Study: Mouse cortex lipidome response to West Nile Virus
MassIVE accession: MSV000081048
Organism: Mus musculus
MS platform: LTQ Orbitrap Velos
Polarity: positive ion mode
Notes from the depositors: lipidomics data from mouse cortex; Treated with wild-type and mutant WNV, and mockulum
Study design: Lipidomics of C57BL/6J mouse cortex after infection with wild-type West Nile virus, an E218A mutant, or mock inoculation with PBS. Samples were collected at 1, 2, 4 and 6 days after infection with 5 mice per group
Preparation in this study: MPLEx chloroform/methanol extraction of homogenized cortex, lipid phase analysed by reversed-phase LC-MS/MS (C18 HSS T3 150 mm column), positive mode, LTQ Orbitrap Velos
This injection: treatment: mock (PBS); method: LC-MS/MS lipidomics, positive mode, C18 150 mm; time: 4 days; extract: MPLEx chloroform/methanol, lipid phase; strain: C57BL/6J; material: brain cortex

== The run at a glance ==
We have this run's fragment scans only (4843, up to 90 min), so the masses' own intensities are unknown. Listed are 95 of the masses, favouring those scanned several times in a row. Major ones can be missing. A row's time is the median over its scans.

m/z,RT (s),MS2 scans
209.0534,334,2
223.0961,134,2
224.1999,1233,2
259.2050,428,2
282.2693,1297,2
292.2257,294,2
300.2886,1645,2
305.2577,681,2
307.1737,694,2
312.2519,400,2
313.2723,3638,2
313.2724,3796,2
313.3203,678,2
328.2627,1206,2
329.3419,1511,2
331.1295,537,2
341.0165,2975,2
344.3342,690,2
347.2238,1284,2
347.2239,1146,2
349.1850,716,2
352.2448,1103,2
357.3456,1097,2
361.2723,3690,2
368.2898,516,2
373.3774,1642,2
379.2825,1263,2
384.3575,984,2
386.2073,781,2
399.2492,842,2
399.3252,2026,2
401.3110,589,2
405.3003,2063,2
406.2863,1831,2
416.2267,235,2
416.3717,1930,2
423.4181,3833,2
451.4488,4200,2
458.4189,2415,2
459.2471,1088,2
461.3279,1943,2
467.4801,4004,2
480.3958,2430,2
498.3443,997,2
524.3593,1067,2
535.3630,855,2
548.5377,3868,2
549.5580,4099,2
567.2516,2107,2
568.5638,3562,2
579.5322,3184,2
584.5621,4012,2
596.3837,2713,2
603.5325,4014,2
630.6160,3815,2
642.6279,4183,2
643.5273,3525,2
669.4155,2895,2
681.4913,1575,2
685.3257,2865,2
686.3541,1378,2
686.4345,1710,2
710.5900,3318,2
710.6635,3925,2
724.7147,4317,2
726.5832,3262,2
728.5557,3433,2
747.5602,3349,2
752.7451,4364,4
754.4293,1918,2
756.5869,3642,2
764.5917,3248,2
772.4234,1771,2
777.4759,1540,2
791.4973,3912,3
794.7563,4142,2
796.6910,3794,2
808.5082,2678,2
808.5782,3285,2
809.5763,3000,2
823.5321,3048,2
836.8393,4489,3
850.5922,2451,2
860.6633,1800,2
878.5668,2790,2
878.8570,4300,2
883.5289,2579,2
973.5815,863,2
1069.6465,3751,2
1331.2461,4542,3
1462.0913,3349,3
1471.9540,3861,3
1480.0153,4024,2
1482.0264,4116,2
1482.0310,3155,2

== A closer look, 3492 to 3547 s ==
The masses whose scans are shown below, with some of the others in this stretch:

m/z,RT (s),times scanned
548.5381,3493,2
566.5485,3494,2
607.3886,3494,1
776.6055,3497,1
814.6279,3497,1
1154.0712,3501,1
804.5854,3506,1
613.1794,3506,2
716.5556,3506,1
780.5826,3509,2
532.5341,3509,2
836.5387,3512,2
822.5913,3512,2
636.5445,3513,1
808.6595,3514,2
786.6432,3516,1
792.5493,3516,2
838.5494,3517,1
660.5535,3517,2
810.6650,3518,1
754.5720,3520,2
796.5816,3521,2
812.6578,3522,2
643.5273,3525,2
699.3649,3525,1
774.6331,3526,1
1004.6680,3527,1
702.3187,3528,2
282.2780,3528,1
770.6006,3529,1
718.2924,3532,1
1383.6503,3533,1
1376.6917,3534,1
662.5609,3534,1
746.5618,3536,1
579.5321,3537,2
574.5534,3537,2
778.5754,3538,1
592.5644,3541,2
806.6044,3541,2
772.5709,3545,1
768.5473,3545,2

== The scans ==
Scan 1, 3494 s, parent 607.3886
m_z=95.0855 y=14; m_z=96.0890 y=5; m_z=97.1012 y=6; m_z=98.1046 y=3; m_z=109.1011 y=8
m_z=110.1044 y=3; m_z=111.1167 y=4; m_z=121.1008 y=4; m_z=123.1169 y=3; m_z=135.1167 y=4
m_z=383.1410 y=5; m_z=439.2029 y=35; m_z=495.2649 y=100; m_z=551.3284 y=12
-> Likely formula C38H55O4P ([M+H]+, ion C38H56O4P+). Confidence 0.80.
Peak formulas, by exact mass: m/z 95.0855 C7H11+; m/z 97.1012 C7H13+; m/z 109.1011 C8H13+; m/z 121.1008 C9H13+; m/z 383.1410 C22H24O4P+; m/z 439.2029 C26H32O4P+; m/z 495.2649 C30H40O4P+; m/z 551.3284 C34H48O4P+
Chance of each structure for C38H55O4P [M+H]+: CC(C)(C)c1ccc(OP(=O)(Oc2ccc(C(C)(C)C)cc2C(C)(C)C)Oc2ccc(C(C)(C)C)cc2C(C)(C)C)cc1 (in silico), p=0.15; (2-tert-butylphenyl) bis(2,4-ditert-butylphenyl) phosphate, CC(C)(C)c1ccc(OP(=O)(Oc2ccccc2C(C)(C)C)Oc2ccc(C(C)(C)C)cc2C(C)(C)C)c(C(C)(C)C)c1, p=0.06; none of these, p=0.79

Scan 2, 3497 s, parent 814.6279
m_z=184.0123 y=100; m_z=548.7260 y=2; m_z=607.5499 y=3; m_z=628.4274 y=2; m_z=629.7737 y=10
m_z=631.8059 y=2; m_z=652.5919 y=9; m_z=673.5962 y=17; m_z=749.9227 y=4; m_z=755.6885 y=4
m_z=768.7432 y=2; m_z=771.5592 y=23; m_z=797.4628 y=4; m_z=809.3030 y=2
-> Best ion formula, uncertain: C46H89NO8P+. A better scan would help confirm this. Confidence 0.71.

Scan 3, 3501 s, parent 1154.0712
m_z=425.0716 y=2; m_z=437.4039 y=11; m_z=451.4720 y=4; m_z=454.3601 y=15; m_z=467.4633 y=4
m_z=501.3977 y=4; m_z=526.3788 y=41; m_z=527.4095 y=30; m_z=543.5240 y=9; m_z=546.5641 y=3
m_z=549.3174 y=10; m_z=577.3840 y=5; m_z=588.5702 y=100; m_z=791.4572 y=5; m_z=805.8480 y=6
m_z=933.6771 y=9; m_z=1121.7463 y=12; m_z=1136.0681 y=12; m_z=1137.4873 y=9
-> Composition C72H142N2NaO6+; not identified further. This ion alone may not settle the call. Much of the strong signal is not assigned to this ion.

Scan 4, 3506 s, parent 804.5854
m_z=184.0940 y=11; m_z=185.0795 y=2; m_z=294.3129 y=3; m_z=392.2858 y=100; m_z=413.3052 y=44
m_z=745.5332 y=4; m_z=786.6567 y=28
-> Best ion formula, uncertain: C47H83NO7P+.

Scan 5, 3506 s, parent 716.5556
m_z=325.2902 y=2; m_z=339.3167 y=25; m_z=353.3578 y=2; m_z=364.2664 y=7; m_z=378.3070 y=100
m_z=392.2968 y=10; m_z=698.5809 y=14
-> Composition C40H79NO7P+; not identified further. A better scan would help confirm this.

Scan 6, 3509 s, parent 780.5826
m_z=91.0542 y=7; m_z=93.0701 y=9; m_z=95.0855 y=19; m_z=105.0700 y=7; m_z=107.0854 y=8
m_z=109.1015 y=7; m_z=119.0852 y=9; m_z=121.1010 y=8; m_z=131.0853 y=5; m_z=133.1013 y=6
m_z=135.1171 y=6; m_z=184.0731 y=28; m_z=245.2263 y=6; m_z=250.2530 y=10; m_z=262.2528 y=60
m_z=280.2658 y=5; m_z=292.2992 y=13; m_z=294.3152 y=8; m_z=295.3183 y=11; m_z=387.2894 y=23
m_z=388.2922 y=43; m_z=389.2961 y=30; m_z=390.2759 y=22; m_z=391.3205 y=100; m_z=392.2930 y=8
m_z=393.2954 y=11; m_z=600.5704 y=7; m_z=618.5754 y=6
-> By mass alone: 135.1171 C10H15+, 133.1013 C10H13+, 131.0853 C10H11+, 121.1010 C9H13+, 119.0852 C9H11+, 109.1015 C8H13+, 107.0854 C8H11+, 105.0700 C8H9+, 95.0855 C7H11+, 93.0701 C7H9+, 91.0542 C7H7+. No confident formula. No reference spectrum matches.

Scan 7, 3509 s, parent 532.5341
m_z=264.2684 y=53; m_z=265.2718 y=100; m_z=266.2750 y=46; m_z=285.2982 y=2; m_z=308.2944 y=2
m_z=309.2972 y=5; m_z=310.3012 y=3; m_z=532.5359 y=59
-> Best ion formula, uncertain: C36H68NO+. What was isolated is the M+2 isotope of that ion.

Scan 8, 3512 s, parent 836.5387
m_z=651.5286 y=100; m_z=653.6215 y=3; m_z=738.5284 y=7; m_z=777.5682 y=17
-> Best ion formula, uncertain: C46H79NO10P+. Confidence 0.80. Class: Glycerophospholipids.

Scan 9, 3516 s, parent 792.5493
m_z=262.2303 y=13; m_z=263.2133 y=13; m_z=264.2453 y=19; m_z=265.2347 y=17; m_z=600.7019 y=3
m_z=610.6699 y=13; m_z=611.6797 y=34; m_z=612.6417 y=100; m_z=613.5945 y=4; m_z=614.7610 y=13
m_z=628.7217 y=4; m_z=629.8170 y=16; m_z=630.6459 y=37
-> Composition C45H79NO8P+; not identified further. A better scan would help confirm this. Much of the strong signal is not assigned to this ion.

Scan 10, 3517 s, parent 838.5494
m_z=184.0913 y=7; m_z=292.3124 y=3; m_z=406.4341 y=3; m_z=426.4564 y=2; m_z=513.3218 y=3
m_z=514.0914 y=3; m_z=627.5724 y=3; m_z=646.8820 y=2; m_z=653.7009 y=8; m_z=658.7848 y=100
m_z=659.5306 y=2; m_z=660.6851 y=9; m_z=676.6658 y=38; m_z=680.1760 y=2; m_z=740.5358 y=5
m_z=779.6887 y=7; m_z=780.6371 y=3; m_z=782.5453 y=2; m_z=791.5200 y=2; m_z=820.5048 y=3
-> Best ion formula, uncertain: C46H79NO10P+. What was isolated is the M+2 isotope of that ion.

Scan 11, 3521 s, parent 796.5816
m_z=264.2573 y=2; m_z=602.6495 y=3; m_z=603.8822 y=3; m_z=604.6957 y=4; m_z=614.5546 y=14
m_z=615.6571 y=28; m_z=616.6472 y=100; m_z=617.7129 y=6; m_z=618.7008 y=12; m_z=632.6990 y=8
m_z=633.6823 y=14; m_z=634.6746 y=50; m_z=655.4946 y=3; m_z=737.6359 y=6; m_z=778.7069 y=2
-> Composition C45H83NO8P+; not identified further. A better scan would help confirm this. Much of the strong signal is not assigned to this ion.

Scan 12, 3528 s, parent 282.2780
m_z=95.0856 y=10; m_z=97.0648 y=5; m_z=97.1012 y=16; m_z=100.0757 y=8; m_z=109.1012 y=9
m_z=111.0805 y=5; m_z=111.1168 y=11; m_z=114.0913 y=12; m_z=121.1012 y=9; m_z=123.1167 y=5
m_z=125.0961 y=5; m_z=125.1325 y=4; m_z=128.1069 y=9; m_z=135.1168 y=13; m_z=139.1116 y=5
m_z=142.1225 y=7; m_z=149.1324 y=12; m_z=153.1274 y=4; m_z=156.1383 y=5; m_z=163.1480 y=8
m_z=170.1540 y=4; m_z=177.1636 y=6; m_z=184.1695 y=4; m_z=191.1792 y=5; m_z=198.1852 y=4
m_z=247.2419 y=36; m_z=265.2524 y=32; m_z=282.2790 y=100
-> A weak lead: FA 18:1 amide, C18H35NO, [M+H]+. Confidence 0.50.
Peak formulas, by exact mass: m/z 95.0856 C7H11+; m/z 97.0648 C6H9O+; m/z 97.1012 C7H13+; m/z 100.0757 C5H10NO+; m/z 109.1012 C8H13+; m/z 111.0805 C7H11O+; m/z 111.1168 C8H15+; m/z 114.0913 C6H12NO+; m/z 121.1012 C9H13+; m/z 123.1167 C9H15+; m/z 125.0961 C8H13O+; m/z 125.1325 C9H17+; m/z 128.1069 C7H14NO+; m/z 135.1168 C10H15+; m/z 139.1116 C9H15O+; m/z 142.1225 C8H16NO+; m/z 149.1324 C11H17+; m/z 153.1274 C10H17O+; m/z 156.1383 C9H18NO+; m/z 170.1540 C10H20NO+; m/z 184.1695 C11H22NO+; m/z 198.1852 C12H24NO+; m/z 247.2419 C18H31+; m/z 265.2524 C18H33O+; m/z 282.2790 C18H36NO+ precursor

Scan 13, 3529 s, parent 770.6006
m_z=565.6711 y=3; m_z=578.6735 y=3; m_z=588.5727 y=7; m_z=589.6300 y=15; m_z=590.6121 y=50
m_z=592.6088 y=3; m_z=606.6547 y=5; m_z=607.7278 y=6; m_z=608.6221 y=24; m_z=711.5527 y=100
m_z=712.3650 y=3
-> A weak lead: PC O-34:0, C42H86NO7P, [M+Na]+. Confidence 0.50.
Peak formulas, by exact mass: m/z 589.6300 C41H81O+; m/z 606.6547 C41H84NO+

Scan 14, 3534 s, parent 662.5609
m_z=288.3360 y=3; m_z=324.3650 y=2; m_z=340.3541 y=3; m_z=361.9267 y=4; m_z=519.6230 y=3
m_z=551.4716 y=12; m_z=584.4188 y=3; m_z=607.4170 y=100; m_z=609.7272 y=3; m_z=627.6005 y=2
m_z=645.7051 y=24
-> Best ion formula, uncertain: C41H74NO5+. What was isolated is the M+2 isotope of that ion.

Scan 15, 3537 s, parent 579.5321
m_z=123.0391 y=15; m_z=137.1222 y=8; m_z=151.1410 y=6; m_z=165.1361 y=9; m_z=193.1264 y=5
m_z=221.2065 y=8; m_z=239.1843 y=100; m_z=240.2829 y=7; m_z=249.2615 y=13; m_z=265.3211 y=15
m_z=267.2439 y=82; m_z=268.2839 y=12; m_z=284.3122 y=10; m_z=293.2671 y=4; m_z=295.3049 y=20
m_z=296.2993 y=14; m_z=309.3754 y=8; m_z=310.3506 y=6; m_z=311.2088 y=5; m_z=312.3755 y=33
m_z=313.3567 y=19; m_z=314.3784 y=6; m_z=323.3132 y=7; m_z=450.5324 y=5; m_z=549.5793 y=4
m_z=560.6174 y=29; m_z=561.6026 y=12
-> Composition C37H71O4+; not identified further. A better scan would help confirm this.

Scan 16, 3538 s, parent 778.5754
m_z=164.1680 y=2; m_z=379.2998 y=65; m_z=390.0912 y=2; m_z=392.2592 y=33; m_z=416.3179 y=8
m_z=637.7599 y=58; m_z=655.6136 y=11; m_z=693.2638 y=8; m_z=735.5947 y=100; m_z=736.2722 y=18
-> Best ion formula, uncertain: C45H81NO7P+. A better scan would help confirm this.

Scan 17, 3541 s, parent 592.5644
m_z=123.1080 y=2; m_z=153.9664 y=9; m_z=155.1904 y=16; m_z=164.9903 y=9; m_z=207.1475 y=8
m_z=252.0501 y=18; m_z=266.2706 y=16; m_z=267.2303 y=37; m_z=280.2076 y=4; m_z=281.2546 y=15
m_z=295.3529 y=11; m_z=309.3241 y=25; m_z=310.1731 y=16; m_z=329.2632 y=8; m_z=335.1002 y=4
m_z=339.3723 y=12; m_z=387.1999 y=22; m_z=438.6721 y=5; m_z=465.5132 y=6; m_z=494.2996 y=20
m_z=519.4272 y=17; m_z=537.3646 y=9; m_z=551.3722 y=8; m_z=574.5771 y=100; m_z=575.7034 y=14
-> Composition C38H74NO3+; not identified further. A better scan would help confirm this. Much of the strong signal is not assigned to this ion.

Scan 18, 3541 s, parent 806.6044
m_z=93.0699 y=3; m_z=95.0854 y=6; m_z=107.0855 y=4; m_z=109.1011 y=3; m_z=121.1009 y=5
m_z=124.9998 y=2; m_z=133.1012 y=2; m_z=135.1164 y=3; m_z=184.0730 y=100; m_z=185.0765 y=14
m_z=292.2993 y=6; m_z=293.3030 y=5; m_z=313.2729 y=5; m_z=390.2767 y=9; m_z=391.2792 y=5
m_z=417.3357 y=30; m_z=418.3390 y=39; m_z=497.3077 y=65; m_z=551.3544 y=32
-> Best ion formula, uncertain: C47H85NO7P+. A better scan would help confirm this.

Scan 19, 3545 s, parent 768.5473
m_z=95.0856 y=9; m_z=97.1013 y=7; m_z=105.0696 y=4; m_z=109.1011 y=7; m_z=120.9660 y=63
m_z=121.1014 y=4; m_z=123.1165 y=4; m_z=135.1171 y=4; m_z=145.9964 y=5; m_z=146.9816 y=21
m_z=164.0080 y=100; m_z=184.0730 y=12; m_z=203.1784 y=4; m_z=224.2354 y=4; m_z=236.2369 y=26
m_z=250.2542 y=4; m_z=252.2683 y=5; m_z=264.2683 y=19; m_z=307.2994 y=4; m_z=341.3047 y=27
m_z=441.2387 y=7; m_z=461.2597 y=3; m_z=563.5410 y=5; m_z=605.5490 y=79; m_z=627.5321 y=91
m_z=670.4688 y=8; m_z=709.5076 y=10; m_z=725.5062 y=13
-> Composition C41H80NNaO8P+; not identified further. Confidence 0.97. Class: Glycerophospholipids.
Peak formulas, by exact mass: m/z 95.0856 C7H11+; m/z 97.1013 C7H13+; m/z 109.1011 C8H13+; m/z 121.1014 C9H13+; m/z 135.1171 C10H15+; m/z 146.9816 C2H5NaO4P+; m/z 164.0080 C2H8NNaO4P+; m/z 203.1784 C15H23+; m/z 236.2369 C16H30N+; m/z 252.2683 C17H34N+; m/z 264.2683 C18H34N+; m/z 341.3047 C21H41O3+; m/z 441.2387 C21H39NaO6P+; m/z 563.5410 C37H71O3+; m/z 627.5321 C39H72NaO4+; m/z 725.5062 C39H75NaO8P+

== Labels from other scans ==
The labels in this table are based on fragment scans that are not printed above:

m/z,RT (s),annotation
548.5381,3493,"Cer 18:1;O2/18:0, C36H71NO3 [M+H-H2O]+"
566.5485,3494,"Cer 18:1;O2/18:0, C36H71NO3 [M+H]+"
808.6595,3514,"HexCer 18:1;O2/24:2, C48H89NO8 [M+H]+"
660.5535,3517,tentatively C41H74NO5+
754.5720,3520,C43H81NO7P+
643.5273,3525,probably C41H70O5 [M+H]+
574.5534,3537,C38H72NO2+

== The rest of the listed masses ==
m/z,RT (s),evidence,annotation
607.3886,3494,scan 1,probably C38H55O4P [M+H]+
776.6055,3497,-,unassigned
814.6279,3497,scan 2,tentatively C46H89NO8P+
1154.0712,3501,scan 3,probably C72H142N2NaO6+ (the spectrum may be mixed)
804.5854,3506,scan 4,tentatively C47H83NO7P+
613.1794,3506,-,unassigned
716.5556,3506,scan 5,probably C40H79NO7P+
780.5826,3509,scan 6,unassigned
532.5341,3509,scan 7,perhaps an isotope peak of C36H68NO+
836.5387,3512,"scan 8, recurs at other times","tentatively C46H79NO10P+ (perhaps background, or a peak's tail)"
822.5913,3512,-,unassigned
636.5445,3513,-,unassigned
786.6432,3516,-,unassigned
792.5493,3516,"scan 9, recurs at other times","probably C45H79NO8P+ (the spectrum may be mixed) (perhaps background, or a peak's tail)"
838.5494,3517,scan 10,perhaps an isotope peak of C46H79NO10P+
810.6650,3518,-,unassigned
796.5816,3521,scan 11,probably C45H83NO8P+ (the spectrum may be mixed)
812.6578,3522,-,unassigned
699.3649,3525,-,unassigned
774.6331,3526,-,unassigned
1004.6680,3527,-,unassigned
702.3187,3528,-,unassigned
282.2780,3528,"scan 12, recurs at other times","tentatively FA 18:1 amide, C18H35NO [M+H]+, usually a lab contaminant (perhaps background, or a peak's tail)"
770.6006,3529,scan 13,"tentatively PC O-34:0, C42H86NO7P [M+Na]+"
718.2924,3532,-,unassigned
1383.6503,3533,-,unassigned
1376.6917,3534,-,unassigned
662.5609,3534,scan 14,perhaps an isotope peak of C41H74NO5+
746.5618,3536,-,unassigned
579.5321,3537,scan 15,probably C37H71O4+
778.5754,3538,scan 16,tentatively C45H81NO7P+
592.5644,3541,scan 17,probably C38H74NO3+ (the spectrum may be mixed)
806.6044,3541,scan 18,tentatively C47H85NO7P+
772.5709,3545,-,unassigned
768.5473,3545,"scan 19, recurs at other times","C41H80NNaO8P+ (perhaps background, or a peak's tail)"